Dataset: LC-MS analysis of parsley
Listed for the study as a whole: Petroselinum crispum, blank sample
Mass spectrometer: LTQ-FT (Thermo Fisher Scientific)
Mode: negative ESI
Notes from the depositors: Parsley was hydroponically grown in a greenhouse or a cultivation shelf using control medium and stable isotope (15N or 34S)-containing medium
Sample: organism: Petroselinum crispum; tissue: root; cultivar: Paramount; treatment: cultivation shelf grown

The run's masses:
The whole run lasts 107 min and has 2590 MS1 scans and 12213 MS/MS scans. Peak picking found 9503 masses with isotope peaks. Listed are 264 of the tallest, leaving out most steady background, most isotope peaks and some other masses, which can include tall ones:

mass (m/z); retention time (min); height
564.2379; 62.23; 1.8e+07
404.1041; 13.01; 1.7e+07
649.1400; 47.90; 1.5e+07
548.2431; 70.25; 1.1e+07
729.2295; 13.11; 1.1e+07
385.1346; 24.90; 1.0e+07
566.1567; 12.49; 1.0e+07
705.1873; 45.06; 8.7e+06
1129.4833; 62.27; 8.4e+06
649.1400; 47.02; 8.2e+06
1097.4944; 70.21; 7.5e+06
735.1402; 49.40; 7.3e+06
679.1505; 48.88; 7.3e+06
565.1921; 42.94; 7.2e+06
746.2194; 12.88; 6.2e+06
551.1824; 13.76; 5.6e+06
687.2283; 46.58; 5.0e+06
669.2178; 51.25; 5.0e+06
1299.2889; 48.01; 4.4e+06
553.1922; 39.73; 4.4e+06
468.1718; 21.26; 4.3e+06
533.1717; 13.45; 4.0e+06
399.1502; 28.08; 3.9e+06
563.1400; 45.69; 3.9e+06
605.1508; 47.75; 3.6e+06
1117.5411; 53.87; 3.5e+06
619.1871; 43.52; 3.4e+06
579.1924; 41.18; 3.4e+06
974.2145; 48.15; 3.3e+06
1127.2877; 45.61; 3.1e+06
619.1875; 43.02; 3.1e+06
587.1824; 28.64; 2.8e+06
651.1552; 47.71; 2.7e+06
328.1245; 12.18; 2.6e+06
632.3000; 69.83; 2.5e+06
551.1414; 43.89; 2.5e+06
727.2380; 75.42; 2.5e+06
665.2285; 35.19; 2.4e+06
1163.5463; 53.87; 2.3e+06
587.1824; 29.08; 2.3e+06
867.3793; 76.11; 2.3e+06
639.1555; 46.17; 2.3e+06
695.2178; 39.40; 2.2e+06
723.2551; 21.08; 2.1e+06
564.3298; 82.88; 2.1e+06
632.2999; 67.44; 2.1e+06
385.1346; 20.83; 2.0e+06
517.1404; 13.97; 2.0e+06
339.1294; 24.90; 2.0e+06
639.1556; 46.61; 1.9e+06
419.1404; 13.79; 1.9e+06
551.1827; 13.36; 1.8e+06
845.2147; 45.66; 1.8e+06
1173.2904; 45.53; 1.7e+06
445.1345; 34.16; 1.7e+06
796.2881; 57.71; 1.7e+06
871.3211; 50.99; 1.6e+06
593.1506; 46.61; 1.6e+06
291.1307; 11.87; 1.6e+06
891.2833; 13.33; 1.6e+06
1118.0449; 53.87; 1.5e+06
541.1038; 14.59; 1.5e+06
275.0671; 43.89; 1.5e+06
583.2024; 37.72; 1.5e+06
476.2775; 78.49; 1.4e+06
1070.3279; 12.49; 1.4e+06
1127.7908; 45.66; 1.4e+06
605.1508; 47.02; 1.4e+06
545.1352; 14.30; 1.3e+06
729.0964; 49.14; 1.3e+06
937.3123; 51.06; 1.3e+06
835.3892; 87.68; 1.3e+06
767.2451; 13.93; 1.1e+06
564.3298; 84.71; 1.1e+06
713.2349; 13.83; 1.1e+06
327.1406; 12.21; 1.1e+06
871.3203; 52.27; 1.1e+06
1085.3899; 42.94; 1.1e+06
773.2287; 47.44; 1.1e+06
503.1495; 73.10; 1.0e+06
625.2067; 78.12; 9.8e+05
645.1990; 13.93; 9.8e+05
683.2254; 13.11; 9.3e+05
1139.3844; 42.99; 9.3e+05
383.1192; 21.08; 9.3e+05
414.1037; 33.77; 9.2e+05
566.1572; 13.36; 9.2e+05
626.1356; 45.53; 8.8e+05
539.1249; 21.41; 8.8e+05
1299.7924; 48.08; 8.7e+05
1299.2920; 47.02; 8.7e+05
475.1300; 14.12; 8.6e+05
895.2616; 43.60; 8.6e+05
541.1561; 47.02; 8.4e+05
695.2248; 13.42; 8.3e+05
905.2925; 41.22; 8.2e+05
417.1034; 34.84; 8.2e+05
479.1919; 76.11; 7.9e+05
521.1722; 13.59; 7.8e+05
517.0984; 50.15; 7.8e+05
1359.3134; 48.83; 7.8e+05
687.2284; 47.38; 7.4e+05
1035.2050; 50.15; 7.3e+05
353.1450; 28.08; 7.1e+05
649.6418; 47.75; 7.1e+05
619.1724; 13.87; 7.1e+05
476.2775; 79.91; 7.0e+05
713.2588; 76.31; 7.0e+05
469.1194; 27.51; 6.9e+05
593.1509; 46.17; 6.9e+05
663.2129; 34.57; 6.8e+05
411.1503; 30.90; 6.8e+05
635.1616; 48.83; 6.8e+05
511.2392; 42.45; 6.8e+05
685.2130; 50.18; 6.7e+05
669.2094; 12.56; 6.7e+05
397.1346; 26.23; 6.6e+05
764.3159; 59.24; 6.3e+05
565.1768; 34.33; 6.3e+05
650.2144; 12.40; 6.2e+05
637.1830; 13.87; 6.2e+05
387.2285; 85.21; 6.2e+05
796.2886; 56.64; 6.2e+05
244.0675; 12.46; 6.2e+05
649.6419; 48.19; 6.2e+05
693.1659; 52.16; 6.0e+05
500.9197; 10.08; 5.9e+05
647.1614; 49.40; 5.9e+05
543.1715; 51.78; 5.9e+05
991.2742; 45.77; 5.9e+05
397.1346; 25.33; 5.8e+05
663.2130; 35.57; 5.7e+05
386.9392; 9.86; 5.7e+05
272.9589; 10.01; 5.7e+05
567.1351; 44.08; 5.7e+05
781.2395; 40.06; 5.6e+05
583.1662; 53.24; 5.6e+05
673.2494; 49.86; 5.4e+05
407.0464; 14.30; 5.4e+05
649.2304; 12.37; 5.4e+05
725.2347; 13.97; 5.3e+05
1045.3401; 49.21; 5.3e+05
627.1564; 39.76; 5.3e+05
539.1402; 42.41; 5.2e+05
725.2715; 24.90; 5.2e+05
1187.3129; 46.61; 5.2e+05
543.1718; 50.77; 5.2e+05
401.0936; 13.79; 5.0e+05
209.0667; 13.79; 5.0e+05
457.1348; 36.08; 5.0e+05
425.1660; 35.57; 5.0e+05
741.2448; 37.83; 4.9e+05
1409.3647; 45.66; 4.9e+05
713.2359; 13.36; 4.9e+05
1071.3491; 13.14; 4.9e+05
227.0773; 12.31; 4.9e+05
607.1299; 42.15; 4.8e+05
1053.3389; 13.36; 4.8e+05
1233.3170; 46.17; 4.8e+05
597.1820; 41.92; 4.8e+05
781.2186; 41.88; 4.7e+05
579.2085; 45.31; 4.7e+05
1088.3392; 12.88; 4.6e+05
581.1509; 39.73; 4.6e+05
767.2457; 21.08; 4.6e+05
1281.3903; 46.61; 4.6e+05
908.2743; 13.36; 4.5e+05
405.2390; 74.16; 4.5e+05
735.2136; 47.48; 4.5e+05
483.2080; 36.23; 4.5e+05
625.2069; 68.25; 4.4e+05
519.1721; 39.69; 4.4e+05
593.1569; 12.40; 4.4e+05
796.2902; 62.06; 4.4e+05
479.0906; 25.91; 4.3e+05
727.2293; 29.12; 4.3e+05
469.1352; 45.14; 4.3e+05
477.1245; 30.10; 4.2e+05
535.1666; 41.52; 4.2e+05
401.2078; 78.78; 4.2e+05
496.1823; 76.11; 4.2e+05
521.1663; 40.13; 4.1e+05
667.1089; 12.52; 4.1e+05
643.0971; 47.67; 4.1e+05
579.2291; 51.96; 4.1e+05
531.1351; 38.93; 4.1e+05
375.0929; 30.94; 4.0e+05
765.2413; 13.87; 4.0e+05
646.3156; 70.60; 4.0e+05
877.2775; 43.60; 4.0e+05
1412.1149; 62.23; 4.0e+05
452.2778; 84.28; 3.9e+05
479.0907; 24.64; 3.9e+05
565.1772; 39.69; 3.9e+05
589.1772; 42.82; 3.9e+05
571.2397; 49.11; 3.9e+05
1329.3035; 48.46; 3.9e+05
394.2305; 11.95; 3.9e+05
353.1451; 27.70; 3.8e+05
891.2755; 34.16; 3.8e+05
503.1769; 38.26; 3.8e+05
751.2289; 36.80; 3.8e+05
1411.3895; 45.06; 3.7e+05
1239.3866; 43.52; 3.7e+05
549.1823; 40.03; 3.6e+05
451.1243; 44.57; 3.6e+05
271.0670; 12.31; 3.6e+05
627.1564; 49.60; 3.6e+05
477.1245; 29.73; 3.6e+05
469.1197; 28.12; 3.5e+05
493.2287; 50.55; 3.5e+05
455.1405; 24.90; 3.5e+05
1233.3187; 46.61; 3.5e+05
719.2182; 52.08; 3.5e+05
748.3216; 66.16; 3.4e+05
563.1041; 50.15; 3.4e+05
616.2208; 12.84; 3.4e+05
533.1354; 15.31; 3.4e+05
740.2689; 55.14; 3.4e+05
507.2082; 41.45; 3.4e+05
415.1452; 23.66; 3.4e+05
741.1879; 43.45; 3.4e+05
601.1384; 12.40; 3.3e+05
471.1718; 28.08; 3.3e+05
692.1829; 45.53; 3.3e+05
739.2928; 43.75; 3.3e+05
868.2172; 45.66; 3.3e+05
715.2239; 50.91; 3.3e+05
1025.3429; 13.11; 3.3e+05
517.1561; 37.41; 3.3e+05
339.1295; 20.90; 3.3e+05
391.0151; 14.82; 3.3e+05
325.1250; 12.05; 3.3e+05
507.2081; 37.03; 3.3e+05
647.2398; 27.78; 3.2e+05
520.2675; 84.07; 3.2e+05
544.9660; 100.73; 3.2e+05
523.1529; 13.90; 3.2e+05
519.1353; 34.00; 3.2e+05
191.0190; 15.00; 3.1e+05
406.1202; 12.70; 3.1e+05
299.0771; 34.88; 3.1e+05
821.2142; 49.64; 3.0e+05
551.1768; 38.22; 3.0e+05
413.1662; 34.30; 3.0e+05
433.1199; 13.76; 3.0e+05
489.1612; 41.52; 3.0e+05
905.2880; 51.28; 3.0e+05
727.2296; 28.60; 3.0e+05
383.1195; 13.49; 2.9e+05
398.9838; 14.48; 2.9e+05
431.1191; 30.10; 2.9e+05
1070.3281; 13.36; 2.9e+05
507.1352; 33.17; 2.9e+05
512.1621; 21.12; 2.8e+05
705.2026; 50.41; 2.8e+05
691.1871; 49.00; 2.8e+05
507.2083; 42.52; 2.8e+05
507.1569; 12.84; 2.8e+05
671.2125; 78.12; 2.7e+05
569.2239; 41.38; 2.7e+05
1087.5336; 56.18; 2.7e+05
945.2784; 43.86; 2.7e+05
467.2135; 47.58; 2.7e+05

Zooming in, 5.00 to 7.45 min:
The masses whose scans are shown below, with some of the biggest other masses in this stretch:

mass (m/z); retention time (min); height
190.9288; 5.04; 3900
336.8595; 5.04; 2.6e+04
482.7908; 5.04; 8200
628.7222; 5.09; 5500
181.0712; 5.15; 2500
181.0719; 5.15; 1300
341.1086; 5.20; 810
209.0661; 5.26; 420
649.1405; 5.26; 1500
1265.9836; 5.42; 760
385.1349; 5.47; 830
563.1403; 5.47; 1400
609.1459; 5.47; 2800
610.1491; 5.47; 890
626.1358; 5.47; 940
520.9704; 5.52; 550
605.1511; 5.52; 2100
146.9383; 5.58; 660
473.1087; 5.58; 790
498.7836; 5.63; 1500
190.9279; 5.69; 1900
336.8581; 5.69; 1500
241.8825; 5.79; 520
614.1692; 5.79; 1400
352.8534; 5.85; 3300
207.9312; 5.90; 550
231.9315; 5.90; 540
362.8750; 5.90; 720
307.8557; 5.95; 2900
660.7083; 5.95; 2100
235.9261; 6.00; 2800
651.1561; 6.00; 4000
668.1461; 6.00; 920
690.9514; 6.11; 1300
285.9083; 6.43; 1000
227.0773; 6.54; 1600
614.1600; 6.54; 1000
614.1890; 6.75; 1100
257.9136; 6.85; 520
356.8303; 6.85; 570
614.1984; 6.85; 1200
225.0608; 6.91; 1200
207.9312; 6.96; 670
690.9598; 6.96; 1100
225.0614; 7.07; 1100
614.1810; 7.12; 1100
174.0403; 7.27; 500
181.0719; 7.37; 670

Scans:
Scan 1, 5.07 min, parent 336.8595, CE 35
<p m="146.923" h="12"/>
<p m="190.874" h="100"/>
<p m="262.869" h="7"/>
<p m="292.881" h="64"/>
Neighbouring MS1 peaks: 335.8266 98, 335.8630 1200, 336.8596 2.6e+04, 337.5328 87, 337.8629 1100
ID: Likely inorganic or metal-containing ion. Estimated probability 0.80.

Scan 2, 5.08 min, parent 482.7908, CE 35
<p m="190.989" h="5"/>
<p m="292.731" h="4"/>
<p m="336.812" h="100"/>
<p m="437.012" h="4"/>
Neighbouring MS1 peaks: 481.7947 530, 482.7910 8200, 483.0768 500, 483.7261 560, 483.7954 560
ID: Likely inorganic or metal-containing ion. Estimated probability 0.65.

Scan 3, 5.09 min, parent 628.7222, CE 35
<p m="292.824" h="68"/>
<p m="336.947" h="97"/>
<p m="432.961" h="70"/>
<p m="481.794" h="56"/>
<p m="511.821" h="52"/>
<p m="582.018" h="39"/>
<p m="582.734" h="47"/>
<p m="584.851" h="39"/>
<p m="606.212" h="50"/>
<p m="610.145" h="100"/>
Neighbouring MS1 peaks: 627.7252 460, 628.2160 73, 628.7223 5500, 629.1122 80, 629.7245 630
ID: Likely inorganic or metal-containing ion. Estimated probability 0.65.

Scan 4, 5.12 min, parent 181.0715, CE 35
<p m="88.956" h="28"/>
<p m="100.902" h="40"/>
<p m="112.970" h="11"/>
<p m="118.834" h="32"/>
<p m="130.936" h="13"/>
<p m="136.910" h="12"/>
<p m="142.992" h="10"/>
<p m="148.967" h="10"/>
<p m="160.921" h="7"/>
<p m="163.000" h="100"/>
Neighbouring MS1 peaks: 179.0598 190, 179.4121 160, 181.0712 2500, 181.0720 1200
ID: Ion formula probably C6H13O6-. Much of the strong signal is not assigned to this ion.

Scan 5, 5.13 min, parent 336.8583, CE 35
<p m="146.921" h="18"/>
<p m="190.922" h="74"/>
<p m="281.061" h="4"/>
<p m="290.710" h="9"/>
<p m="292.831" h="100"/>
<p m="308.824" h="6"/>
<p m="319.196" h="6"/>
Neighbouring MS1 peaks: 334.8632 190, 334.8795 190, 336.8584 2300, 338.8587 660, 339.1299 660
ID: Likely inorganic or metal-containing ion. Estimated probability 0.65.

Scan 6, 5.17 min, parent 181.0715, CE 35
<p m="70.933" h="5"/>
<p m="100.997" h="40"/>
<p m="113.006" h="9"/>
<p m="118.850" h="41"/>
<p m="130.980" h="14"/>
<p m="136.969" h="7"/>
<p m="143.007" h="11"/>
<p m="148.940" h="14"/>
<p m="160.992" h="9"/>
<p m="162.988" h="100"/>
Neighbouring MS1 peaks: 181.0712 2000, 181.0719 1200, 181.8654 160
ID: Ion formula probably C6H13O6-. This scan alone may not settle the call. Much of the strong signal is not assigned to this ion.

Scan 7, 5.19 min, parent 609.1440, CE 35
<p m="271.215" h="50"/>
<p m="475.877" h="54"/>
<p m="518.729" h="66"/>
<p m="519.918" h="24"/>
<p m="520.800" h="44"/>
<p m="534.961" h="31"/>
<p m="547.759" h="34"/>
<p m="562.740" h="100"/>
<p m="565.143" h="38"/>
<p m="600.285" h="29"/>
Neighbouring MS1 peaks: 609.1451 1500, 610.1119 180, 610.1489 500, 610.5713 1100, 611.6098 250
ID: Ion formula probably C27H29O16-. This scan alone may not settle the call. Much of the strong signal is not assigned to this ion.

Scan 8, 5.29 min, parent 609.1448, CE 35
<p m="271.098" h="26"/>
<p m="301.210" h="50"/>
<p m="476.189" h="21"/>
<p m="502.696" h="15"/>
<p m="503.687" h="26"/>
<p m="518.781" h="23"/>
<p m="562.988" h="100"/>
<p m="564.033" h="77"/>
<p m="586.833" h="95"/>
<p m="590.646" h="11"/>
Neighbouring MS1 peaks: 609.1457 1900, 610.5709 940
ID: Ion formula probably C27H29O16-. This scan alone may not settle the call. Much of the strong signal is not assigned to this ion.

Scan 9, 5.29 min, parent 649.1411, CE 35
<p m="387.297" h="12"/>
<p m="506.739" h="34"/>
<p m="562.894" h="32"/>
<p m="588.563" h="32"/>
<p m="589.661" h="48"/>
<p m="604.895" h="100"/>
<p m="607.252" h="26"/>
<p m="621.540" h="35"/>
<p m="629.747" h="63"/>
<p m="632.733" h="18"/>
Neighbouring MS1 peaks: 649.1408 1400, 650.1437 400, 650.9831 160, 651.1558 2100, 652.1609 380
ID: Likely inorganic or metal-containing ion. Estimated probability 0.65.

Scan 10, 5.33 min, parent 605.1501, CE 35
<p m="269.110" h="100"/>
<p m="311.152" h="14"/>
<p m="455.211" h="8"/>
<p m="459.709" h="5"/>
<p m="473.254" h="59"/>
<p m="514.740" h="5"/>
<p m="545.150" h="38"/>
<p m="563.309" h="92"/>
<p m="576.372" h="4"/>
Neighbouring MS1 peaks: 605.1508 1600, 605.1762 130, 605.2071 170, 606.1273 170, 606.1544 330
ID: Ion formula probably C28H29O15-. This scan alone may not settle the call. Much of the strong signal is not assigned to this ion.

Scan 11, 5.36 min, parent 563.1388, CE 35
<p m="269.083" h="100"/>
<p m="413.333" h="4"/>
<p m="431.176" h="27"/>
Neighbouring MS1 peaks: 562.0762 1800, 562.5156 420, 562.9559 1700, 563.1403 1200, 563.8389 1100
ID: Comes out with scan 7, and the two masses fit one molecule, C26H28O14, as [M+HCOO]- there and [M-H]- here. So this ion is probably C26H27O14-.
Peak formulas, by exact mass: 269.083 = C16H13O4-

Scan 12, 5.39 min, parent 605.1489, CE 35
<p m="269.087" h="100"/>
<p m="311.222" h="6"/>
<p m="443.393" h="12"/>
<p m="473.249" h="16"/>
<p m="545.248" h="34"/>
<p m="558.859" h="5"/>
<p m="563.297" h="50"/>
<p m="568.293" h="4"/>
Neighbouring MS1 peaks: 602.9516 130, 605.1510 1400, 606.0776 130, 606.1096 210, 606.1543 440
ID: Ion formula probably C28H29O15-. This scan alone may not settle the call. Much of the strong signal is not assigned to this ion.

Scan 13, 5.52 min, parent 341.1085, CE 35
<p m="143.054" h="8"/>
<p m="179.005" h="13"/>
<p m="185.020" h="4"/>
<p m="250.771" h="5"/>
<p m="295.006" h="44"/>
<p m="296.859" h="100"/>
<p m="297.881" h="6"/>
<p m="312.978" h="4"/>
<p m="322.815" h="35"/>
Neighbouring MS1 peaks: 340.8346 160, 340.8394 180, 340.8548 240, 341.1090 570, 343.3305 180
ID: Ion formula probably C12H21O11-. This ion alone may not settle the call. Much of the strong signal is not assigned to this ion. The spectrum may be mixed.

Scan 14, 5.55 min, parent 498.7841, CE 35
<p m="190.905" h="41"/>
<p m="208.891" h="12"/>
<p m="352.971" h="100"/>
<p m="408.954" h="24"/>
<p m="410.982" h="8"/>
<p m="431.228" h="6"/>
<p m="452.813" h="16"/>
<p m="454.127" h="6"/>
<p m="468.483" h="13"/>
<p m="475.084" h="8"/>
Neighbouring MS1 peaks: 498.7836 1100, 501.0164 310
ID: Likely inorganic or metal-containing ion. Estimated probability 0.65.

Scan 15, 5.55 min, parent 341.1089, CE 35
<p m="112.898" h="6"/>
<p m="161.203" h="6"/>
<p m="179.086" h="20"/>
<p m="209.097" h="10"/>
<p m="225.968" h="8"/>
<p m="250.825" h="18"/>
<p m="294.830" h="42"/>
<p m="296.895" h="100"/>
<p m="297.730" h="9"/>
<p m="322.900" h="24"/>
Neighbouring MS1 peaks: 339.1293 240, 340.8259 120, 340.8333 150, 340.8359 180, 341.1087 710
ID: Ion formula probably C12H21O11-. This ion alone may not settle the call. Much of the strong signal is not assigned to this ion.

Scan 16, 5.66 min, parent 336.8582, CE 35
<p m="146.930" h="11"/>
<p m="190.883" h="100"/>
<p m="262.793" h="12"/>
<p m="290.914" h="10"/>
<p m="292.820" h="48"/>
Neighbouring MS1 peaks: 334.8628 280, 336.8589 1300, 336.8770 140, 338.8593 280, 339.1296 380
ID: Likely inorganic or metal-containing ion. Estimated probability 0.65.

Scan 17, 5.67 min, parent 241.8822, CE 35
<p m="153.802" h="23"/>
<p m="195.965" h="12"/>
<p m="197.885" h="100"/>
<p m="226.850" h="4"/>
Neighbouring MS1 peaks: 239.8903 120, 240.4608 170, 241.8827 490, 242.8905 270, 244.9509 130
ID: Likely inorganic or metal-containing ion. Estimated probability 0.65.

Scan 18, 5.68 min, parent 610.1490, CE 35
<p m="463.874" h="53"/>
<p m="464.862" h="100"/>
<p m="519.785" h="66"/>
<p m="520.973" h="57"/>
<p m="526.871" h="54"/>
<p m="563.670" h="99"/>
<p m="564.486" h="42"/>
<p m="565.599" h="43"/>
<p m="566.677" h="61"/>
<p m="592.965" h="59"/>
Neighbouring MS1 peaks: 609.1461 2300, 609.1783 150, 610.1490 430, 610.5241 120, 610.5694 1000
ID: Ion formula probably C27H29O16-. The selected precursor is its M+1 isotope peak. The spectrum may be mixed.

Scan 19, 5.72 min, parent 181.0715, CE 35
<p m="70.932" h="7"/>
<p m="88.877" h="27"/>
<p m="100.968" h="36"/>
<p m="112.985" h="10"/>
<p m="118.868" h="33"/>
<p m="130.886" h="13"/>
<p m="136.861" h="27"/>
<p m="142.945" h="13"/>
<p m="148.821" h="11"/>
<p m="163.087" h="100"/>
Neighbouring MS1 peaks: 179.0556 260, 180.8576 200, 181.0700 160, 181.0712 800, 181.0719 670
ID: Ion formula probably C6H13O6-. This ion alone may not settle the call. Much of the strong signal is not assigned to this ion. The spectrum may be mixed.

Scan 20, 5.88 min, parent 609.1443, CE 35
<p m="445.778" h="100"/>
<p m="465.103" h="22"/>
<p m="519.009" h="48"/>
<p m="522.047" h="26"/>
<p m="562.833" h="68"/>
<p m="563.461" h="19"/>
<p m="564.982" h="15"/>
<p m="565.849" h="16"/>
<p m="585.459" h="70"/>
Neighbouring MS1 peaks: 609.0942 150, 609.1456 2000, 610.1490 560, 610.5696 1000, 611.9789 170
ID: Ion formula probably C27H29O16-. This scan alone may not settle the call. Much of the strong signal is not assigned to this ion.

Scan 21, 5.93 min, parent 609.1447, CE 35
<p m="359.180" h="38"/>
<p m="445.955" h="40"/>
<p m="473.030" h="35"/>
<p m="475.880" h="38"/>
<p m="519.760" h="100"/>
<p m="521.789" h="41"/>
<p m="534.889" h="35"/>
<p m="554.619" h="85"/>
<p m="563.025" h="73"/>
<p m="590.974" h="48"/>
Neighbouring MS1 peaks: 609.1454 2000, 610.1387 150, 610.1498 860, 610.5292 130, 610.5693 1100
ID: Ion formula probably C27H29O16-. Much of the strong signal is not assigned to this ion.

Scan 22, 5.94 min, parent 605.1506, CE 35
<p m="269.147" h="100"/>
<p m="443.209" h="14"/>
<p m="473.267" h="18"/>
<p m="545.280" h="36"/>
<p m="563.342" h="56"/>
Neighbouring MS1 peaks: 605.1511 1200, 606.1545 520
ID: Ion formula probably C28H29O15-. This scan alone may not settle the call. Much of the strong signal is not assigned to this ion.

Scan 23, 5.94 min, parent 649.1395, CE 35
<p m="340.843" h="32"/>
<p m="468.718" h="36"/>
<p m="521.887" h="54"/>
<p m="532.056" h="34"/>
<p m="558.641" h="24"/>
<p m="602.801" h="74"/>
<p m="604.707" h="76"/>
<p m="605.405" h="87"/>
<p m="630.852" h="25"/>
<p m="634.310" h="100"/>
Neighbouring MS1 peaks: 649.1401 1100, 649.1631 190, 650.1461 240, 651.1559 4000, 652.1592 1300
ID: Likely inorganic or metal-containing ion. Estimated probability 0.65.

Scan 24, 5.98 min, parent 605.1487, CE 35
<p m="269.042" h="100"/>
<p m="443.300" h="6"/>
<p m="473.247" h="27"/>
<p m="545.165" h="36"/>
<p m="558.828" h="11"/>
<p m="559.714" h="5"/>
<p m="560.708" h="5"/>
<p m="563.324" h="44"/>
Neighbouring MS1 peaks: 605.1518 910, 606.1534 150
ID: Ion formula probably C28H29O15-. This scan alone may not settle the call.

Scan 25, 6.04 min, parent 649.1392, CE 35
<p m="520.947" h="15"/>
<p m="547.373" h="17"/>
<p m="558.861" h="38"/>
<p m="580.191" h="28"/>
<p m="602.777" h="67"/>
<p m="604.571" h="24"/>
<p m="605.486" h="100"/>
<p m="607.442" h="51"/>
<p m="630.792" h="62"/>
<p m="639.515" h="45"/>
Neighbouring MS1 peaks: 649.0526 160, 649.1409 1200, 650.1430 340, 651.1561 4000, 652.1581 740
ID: Likely inorganic or metal-containing ion. Estimated probability 0.65.

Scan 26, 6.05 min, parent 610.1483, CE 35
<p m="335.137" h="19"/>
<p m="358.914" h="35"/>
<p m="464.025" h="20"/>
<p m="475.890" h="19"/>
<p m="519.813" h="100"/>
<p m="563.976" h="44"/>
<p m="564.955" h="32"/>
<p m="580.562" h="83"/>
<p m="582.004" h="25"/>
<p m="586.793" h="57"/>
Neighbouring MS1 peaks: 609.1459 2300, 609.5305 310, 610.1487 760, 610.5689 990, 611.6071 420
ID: Ion formula probably C27H29O16-. The selected precursor is its M+1 isotope peak. The spectrum may be mixed.

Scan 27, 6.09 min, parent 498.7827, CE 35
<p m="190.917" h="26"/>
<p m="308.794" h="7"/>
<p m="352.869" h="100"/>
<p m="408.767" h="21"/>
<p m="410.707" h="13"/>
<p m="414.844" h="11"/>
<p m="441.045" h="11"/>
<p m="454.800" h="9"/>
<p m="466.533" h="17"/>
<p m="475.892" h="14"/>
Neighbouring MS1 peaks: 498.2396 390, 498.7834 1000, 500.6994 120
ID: Likely inorganic or metal-containing ion. Estimated probability 0.65.

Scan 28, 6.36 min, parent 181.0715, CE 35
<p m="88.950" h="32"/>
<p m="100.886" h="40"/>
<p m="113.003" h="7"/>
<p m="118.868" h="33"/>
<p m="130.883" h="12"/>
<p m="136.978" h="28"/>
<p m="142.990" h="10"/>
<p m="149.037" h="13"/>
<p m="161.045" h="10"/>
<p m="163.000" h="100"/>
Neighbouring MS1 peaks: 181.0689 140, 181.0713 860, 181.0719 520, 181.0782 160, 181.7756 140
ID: Ion formula probably C6H13O6-. Much of the strong signal is not assigned to this ion. The spectrum may be mixed.

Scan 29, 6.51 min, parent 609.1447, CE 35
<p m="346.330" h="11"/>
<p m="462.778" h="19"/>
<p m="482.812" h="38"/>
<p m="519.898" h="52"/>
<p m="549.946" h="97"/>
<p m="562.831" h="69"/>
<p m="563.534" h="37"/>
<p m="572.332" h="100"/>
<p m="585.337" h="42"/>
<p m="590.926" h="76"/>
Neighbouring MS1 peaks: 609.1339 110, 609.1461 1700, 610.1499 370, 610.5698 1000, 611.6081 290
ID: Ion formula probably C27H29O16-. This scan alone may not settle the call. Much of the strong signal is not assigned to this ion.

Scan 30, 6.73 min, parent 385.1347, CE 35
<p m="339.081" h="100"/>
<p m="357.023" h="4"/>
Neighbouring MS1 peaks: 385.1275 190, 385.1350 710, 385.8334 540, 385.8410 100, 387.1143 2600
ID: Formula candidates: C27H17N2O-, score 0.26. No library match. The spectrum may be mixed.

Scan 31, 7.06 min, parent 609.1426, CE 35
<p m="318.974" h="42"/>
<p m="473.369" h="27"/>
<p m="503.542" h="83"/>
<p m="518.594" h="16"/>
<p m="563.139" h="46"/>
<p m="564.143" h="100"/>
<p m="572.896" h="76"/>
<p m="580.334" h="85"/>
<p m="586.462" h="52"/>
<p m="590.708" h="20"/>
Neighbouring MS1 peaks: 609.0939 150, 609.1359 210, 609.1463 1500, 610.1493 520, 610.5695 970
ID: Ion formula probably C27H29O16-. This scan alone may not settle the call. Much of the strong signal is not assigned to this ion.

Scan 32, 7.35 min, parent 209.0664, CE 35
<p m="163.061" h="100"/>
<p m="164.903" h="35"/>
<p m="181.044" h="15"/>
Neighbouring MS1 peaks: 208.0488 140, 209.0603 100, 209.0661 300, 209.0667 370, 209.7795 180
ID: Ion formula C7H13O7-; adduct and structure open. Estimated probability 0.99.
Peak formulas, by exact mass: 163.061 = C6H11O5- loss of CH2O2

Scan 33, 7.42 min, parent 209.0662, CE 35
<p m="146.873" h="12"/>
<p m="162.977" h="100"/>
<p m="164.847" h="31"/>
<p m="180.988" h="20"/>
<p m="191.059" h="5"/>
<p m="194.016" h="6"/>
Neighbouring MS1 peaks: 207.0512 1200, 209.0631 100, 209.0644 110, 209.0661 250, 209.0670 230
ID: Ion formula C7H13O7-; adduct and structure open. This scan alone may not settle the call. Much of the strong signal is not assigned to this ion. The spectrum may be mixed.

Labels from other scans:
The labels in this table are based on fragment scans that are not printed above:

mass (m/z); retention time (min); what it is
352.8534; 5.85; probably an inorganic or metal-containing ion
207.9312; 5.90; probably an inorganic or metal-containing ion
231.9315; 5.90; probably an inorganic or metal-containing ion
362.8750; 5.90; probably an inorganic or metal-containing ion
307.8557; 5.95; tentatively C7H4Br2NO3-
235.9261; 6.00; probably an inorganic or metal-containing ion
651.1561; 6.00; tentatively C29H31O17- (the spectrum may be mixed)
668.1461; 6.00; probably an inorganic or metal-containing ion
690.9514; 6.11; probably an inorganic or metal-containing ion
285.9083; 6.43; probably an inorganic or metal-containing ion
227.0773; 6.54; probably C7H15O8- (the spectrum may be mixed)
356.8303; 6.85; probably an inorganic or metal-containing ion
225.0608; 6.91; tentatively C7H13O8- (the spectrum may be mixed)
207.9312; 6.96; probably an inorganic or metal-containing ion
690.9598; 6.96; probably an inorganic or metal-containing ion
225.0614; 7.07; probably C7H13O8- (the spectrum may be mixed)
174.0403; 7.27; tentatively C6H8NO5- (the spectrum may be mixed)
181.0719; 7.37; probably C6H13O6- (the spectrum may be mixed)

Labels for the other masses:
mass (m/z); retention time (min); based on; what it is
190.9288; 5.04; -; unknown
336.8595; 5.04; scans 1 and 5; probably an inorganic or metal-containing ion
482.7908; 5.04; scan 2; probably an inorganic or metal-containing ion
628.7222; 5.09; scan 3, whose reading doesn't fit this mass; unknown
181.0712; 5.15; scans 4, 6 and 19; tentatively C6H13O6- (the spectrum may be mixed)
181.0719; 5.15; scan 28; tentatively C6H13O6- (the spectrum may be mixed)
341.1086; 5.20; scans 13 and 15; tentatively C12H21O11- (the spectrum may be mixed)
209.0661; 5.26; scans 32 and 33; C7H13O7-
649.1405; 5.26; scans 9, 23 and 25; probably an inorganic or metal-containing ion
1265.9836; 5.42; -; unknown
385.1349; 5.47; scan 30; unknown
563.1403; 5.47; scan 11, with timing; probably [M-H]- of the molecule that gives 609.1459 (tentatively C26H28O14)
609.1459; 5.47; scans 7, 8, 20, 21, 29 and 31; tentatively C27H29O16- (the spectrum may be mixed), which with 563.1403 and 626.1358 fits [M+HCOO]- of C26H28O14
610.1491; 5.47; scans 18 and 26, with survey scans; probably an isotope peak of 609.1459
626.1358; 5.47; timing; probably [M+NO3]- of the molecule that gives 609.1459 (tentatively C26H28O14)
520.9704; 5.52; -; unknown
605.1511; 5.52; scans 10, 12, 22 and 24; tentatively C28H29O15- (the spectrum may be mixed)
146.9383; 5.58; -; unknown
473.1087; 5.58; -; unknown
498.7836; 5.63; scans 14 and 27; probably an inorganic or metal-containing ion
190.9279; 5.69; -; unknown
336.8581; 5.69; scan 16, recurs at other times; probably an inorganic or metal-containing ion (perhaps background, or a peak's tail)
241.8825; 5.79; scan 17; probably an inorganic or metal-containing ion
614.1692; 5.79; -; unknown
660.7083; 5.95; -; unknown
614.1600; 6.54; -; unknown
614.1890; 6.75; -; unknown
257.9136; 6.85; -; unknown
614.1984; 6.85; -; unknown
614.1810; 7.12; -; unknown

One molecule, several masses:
- At 5.47 min, 3 masses probably come from one molecule, C26H28O14: 609.1459 [M+HCOO]-, 563.1403 [M-H]- and 626.1358 [M+NO3]-.